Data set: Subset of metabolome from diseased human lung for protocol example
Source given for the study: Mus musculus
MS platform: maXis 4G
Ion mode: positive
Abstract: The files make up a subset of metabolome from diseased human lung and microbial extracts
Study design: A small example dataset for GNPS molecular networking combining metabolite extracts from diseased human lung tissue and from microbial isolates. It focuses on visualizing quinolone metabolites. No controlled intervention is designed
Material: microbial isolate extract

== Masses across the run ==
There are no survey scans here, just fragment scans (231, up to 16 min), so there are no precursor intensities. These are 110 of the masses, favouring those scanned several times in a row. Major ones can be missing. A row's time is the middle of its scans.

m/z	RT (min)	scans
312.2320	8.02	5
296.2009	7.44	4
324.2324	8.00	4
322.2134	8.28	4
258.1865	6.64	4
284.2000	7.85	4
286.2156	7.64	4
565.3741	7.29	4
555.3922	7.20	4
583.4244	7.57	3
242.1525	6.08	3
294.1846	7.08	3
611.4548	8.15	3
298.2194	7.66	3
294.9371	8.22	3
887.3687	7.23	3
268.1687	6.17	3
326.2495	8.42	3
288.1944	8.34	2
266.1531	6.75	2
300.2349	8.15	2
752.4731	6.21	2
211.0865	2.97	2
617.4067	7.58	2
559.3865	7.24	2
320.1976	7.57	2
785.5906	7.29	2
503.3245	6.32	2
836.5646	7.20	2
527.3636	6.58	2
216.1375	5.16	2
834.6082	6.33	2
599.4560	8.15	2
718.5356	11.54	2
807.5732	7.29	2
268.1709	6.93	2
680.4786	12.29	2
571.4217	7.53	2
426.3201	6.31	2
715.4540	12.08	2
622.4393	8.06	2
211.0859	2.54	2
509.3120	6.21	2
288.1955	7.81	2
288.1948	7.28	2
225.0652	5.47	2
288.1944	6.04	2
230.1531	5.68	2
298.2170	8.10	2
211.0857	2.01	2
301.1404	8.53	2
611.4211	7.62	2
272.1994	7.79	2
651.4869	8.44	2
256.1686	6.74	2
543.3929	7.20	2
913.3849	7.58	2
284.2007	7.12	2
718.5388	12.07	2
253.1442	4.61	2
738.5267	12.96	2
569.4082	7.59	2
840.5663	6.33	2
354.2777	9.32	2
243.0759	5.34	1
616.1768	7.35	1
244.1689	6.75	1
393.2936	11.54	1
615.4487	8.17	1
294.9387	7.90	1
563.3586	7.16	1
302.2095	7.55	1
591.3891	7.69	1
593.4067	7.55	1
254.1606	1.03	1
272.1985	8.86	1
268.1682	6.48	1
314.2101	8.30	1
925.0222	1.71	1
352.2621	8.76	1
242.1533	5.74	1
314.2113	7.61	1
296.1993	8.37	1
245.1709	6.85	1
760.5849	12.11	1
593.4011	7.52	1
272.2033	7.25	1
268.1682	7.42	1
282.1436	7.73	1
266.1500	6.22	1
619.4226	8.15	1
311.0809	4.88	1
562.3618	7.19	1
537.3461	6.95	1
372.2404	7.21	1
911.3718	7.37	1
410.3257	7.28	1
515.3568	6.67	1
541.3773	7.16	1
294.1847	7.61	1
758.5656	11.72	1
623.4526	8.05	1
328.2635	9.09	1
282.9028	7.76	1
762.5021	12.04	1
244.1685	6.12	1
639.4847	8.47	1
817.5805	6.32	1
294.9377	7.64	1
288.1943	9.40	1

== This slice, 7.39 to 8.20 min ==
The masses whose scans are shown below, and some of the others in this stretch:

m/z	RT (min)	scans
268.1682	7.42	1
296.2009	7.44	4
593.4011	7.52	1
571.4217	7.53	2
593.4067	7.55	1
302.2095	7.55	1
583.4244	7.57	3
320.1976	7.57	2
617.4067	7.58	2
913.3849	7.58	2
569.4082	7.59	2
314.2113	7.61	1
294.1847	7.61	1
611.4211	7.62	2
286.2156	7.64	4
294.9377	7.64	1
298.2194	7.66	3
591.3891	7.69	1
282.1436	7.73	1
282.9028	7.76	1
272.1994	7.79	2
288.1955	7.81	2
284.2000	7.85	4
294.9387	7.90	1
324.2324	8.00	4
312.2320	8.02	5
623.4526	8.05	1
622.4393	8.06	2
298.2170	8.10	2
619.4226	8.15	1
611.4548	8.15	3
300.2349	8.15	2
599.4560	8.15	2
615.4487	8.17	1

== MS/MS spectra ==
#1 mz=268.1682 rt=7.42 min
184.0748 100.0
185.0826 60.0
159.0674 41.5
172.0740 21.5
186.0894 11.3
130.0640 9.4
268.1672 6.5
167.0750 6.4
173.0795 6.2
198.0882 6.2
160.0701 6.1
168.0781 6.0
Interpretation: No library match. Formula candidates: C18H22NO+ 0.92. Top candidate: [M+H]+ of C18H21NO. Assuming C18H22NO+: assigned ions: 186.0894 C12H12NO+, 184.0748 C12H10NO+, 172.0740 C11H10NO+, 130.0640 C9H8N+.

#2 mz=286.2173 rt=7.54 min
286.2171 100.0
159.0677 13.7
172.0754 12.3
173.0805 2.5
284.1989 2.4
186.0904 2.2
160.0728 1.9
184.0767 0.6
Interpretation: [M+H]+ of C19H27NO; a weak lead is 2-Decyl-1H-quinolin-4-one, CCCCCCCCCCc1cc(=O)c2ccccc2[nH]1 or something close to it. Class: Quinolines and derivatives.
Peak assignments: 172.0754 = C11H10NO+ loss of C8H18 | 186.0904 = C12H12NO+ loss of C7H16 | 286.2171 = C19H28NO+ (precursor)

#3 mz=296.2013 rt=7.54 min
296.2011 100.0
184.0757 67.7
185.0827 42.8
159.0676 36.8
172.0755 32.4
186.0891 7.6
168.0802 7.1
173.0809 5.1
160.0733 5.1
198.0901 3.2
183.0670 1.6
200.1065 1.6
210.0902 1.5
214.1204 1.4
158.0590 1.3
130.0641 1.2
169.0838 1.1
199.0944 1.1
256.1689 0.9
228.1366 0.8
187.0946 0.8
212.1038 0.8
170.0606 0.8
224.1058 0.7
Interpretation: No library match. Formula candidates: C20H26NO+ 0.77. Top candidate: [M+H]+ of C20H25NO. Assuming C20H26NO+: peaks explained: 198.0901 C13H12NO+, 184.0757 C12H10NO+, 172.0755 C11H10NO+, 168.0802 C12H10N+.

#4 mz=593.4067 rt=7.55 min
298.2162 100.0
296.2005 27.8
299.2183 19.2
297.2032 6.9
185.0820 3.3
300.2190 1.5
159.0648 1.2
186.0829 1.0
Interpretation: Ion C38H54N2NaO2+, likely [2M+Na]+ of C19H27NO; structure open. This ion alone may not settle the call.
Peak assignments: 296.2005 = C20H26NO+ | 298.2162 = C20H28NO+

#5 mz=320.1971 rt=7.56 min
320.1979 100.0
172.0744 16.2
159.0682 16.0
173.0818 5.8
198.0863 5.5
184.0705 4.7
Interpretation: [M+Na]+ of C20H27NO; a weak lead is CCCCCCCCC=CCc1cc(=O)c2ccccc2[nH]1 or something close to it. This ion alone may not settle the call.
Peak assignments: 172.0744 = C11H10NO+ loss of C9H17Na | 173.0818 = C11H11NO+• | 320.1979 = C20H27NNaO+ (precursor)

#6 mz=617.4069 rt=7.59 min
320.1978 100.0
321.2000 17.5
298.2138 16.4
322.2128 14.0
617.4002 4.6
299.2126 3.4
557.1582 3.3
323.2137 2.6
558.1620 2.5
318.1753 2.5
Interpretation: Elutes with scan 5, and together they fit one molecule, C20H27NO, as [M+Na]+ there and [2M+Na]+ here. The ion is then C40H54N2NaO2+.

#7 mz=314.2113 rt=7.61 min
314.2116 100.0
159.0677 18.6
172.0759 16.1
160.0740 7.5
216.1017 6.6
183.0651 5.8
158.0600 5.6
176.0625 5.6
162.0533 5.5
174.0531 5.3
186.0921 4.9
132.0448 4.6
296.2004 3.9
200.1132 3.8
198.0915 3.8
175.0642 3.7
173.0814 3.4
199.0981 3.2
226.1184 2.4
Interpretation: The ion is C20H28NO2+.
Peak assignments: 132.0448 = C8H6NO+ loss of C12H22O | 158.0600 = C10H8NO+ loss of C10H20O | 162.0533 = C9H8NO2+ loss of C11H20 | 172.0759 = C11H10NO+ loss of C9H18O | 174.0531 = C10H8NO2+ loss of C10H20 | 198.0915 = C13H12NO+ loss of C7H16O | 199.0981 = C13H13NO+• | 216.1017 = C13H14NO2+ loss of C7H14 | 296.2004 = C20H26NO+ loss of H2O | 314.2116 = C20H28NO2+ (precursor)

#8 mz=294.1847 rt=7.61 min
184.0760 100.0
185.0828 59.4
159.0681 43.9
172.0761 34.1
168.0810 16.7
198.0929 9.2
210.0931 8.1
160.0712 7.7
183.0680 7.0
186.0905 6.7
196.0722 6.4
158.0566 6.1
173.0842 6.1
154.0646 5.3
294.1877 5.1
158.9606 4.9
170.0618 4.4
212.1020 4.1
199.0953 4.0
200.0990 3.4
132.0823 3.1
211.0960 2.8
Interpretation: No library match. Formula candidates: C20H24NO+ 0.94. Top candidate: [M+H]+ of C20H23NO. Assuming C20H24NO+: fragments: 186.0905 C12H12NO+, 184.0760 C12H10NO+, 172.0761 C11H10NO+, 168.0810 C12H10N+, 154.0646 C11H8N+.

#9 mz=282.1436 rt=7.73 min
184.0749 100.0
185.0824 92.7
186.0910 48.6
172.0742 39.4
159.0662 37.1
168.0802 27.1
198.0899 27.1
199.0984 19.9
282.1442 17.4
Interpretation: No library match. Formula candidates: C13H20N3O4+ 0.76. Top candidate: [M+H]+ of C13H19N3O4. Assuming C13H20N3O4+: peaks explained: 186.0910 C12H12NO+, 184.0749 C12H10NO+, 172.0742 C11H10NO+, 168.0802 C12H10N+.

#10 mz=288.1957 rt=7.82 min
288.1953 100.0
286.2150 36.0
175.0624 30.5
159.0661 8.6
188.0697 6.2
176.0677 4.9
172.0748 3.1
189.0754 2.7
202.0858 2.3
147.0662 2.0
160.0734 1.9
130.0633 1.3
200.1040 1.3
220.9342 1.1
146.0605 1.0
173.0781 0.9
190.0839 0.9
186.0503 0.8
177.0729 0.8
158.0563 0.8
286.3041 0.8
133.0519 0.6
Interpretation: The ion is C18H26NO2+. Class: Quinolines and derivatives.
Peak assignments: 172.0748 = C11H10NO+ loss of C7H16O | 175.0624 = C10H9NO2+• | 188.0697 = C11H10NO2+ loss of C7H16 | 202.0858 = C12H12NO2+ loss of C6H14 | 288.1953 = C18H26NO2+ (precursor)

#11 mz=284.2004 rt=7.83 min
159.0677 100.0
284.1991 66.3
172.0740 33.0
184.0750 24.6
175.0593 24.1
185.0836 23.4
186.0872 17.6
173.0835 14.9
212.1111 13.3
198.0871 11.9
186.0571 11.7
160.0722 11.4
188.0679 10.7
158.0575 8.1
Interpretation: Ion C19H26NO+, likely [M+H]+ of C19H25NO; structure open.
Structure candidates for C19H25NO [M+H]+, most likely first: 0.10 CCCCCCCC=CCc1cc(=O)c2ccccc2[nH]1 (in silico) | 0.90 not listed
Peak assignments: 172.0740 = C11H10NO+ loss of C8H16 | 173.0835 = C11H11NO+• | 184.0750 = C12H10NO+ loss of C7H16 | 185.0836 = C12H11NO+• | 284.1991 = C19H26NO+ (precursor)

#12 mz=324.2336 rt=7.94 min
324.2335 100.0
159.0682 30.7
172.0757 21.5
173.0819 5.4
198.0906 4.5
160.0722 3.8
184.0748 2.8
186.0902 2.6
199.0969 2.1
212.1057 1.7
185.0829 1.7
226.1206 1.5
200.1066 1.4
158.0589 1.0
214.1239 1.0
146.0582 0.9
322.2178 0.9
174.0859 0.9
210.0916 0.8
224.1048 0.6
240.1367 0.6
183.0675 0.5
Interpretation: Ion formula probably C22H30NO+.
Peak assignments: 172.0757 = C11H10NO+ loss of C11H20 | 184.0748 = C12H10NO+ loss of C10H20 | 186.0902 = C12H12NO+ loss of C10H18 | 198.0906 = C13H12NO+ loss of C9H18 | 200.1066 = C13H14NO+ loss of C9H16 | 212.1057 = C14H14NO+ loss of C8H16 | 226.1206 = C15H16NO+ loss of C7H14 | 324.2335 = C22H30NO+ (precursor)

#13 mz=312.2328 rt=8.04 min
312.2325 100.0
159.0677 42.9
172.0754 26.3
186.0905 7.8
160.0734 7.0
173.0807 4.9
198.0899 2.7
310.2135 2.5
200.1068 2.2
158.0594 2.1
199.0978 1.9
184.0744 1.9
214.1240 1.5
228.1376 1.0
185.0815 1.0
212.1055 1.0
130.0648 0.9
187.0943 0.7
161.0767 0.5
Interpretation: Ion C21H30NO+, likely [M+H]+ of C21H29NO; structure open. Class: Quinolines and derivatives.
Structure candidates for C21H29NO [M+H]+, most likely first: 0.08 2-(3'-(2'-hexylcyclopropyl)propyl)-4-hydroxyquinoline, CCCCCCC1CC1CCCc1cc(=O)c2ccccc2[nH]1 | 0.07 CCCCCCCCCC=CCc1cc(=O)c2ccccc2[nH]1 (in silico) | 0.85 not listed
Peak assignments: 158.0594 = C10H8NO+ loss of C11H22 | 172.0754 = C11H10NO+ loss of C10H20 | 186.0905 = C12H12NO+ loss of C9H18 | 198.0899 = C13H12NO+ loss of C8H18 | 200.1068 = C13H14NO+ loss of C8H16 | 312.2325 = C21H30NO+ (precursor)

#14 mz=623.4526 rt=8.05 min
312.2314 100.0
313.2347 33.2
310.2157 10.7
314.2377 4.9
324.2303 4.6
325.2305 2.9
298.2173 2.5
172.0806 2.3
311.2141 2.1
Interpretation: Comes out with scan 13, and the two masses fit one molecule, C21H29NO, as [M+H]+ there and [2M+H]+ here. The ion is then C42H59N2O2+.
Peak assignments: 310.2157 = C21H28NO+ | 312.2314 = C21H30NO+ | 324.2303 = C22H30NO+

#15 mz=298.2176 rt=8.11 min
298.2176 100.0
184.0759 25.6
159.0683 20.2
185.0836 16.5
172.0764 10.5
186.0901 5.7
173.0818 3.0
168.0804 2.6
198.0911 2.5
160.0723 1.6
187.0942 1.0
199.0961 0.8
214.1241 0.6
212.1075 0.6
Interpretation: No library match. Formula candidates: C20H28NO+ 0.69. Top candidate: [M+H]+ of C20H27NO. Assuming C20H28NO+: fragment formulas: 198.0911 C13H12NO+, 186.0901 C12H12NO+, 184.0759 C12H10NO+, 168.0804 C12H10N+.

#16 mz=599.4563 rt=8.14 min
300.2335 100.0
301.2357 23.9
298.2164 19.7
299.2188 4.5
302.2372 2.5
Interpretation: The ion is C40H59N2O2+. This ion alone may not settle the call.

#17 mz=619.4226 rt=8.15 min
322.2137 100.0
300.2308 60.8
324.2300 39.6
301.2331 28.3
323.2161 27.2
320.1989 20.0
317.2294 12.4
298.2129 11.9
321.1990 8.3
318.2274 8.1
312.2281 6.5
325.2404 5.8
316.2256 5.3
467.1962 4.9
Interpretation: Ion formula probably C40H56N2NaO2+. This ion alone may not settle the call.
Peak assignments: 312.2281 = C19H31NNaO+

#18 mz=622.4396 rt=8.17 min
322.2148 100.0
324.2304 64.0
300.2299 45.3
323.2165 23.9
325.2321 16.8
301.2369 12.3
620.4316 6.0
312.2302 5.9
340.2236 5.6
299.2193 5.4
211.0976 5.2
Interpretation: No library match. Formula candidates: C34H60N3O7+ 0.22.

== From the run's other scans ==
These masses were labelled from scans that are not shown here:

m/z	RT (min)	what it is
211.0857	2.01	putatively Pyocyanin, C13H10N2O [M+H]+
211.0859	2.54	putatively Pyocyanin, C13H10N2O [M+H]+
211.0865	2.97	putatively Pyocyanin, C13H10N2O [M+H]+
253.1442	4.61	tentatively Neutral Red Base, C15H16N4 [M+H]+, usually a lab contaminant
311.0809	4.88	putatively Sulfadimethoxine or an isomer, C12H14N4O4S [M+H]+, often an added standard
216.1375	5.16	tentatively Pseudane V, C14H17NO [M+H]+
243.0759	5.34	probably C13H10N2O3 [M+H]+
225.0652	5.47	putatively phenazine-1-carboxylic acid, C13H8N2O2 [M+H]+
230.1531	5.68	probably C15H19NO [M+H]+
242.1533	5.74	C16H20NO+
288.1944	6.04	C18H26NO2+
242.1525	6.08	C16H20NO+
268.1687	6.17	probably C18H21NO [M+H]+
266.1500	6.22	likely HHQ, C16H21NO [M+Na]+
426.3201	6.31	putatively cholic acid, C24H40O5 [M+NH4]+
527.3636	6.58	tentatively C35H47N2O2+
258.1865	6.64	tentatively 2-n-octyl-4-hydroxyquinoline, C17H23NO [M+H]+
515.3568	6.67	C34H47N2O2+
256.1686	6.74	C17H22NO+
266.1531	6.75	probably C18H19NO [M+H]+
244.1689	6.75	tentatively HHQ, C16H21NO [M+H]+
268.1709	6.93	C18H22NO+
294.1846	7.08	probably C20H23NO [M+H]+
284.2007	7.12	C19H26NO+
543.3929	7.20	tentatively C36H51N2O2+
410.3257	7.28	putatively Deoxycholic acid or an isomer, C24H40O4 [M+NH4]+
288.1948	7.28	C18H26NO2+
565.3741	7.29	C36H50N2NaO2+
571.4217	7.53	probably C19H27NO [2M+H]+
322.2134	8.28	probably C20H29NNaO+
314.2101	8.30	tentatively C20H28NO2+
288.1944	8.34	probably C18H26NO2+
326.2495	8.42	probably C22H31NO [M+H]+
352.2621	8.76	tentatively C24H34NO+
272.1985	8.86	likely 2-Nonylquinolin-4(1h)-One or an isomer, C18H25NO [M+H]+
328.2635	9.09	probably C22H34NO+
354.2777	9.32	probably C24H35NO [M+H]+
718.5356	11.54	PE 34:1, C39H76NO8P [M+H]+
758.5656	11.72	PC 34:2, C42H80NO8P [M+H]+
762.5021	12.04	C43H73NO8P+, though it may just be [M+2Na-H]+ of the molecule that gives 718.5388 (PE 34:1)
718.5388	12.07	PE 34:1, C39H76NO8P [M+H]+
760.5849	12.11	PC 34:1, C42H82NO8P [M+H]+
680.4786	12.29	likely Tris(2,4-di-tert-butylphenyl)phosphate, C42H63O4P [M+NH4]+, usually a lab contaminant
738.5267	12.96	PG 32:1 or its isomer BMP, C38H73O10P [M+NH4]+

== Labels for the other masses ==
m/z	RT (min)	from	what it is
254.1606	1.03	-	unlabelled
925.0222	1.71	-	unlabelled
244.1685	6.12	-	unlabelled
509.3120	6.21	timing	probably [2M+Na]+ of the molecule that gives 266.1500 (likely HHQ)
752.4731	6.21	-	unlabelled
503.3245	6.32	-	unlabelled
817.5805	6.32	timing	probably [2M+H]+ of the molecule that gives 426.3201 (putatively cholic acid)
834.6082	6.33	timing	probably [2M+NH4]+ of the molecule that gives 426.3201 (putatively cholic acid)
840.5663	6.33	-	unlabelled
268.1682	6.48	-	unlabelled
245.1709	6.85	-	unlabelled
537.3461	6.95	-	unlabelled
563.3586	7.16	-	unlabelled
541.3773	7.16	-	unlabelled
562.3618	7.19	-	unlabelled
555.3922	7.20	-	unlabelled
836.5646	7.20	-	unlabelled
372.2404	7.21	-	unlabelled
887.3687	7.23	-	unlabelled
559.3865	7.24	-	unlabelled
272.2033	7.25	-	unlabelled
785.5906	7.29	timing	probably [2M+H]+ of the molecule that gives 410.3257 (putatively Deoxycholic acid or an isomer)
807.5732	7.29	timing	probably [2M+Na]+ of the molecule that gives 410.3257 (putatively Deoxycholic acid or an isomer)
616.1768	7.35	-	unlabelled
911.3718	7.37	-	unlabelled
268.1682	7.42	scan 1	unlabelled
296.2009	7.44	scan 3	unlabelled
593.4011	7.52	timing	probably [2M+Na]+ of the molecule that gives 571.4217 (C19H27NO)
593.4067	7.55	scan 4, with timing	probably [2M+Na]+ of the molecule that gives 571.4217 (C19H27NO)
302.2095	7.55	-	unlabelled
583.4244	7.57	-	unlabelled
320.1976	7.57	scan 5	tentatively CCCCCCCCC=CCc1cc(=O)c2ccccc2[nH]1 or an isomer, C20H27NO [M+Na]+
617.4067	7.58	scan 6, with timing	probably [2M+Na]+ of the molecule that gives 320.1976 (tentatively CCCCCCCCC=CCc1cc(=O)c2ccccc2[nH]1 or an isomer)
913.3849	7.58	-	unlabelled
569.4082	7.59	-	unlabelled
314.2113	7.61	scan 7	C20H28NO2+
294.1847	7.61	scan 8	unlabelled
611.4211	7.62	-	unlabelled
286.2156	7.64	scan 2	tentatively 2-Decyl-1H-quinolin-4-one or an isomer, C19H27NO [M+H]+
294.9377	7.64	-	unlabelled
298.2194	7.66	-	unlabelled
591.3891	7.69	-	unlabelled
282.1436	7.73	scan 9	unlabelled
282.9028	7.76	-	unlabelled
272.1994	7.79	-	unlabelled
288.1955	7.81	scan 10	C18H26NO2+
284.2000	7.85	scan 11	probably C19H25NO [M+H]+
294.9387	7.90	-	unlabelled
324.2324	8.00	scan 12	tentatively C22H30NO+
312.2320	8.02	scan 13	probably C21H29NO [M+H]+
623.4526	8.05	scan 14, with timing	probably [2M+H]+ of the molecule that gives 312.2320 (C21H29NO)
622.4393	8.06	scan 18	unlabelled
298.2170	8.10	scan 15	unlabelled
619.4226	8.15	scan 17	tentatively C40H56N2NaO2+
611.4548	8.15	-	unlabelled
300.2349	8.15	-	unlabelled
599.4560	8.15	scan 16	probably C40H59N2O2+
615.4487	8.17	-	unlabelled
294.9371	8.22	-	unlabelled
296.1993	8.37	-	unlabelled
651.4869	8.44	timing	probably [2M+H]+ of the molecule that gives 326.2495 (C22H31NO)
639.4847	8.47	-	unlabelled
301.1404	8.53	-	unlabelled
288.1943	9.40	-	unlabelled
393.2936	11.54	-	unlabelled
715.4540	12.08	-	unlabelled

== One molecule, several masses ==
- At 6.22 min, 2 masses probably come from one molecule, likely HHQ (C16H21NO): 266.1500 [M+Na]+ and 509.3120 [2M+Na]+.
- At 6.31 min, 3 masses probably come from one molecule, putatively cholic acid (C24H40O5): 426.3201 [M+NH4]+, 817.5805 [2M+H]+ and 834.6082 [2M+NH4]+.
- At 7.28 min, 3 masses probably come from one molecule, putatively Deoxycholic acid or an isomer (C24H40O4): 410.3257 [M+NH4]+, 785.5906 [2M+H]+ and 807.5732 [2M+Na]+.
- At 7.53 min, 3 masses probably come from one molecule, C19H27NO: 571.4217 [2M+H]+, 593.4011 [2M+Na]+ and 593.4067 [2M+Na]+.
- At 7.57 min, 2 masses probably come from one molecule, tentatively CCCCCCCCC=CCc1cc(=O)c2ccccc2[nH]1 or an isomer (C20H27NO): 320.1976 [M+Na]+ and 617.4067 [2M+Na]+.
- At 8.02 min, 2 masses probably come from one molecule, C21H29NO: 312.2320 [M+H]+ and 623.4526 [2M+H]+.
- At 8.42 min, 2 masses probably come from one molecule, C22H31NO: 326.2495 [M+H]+ and 651.4869 [2M+H]+.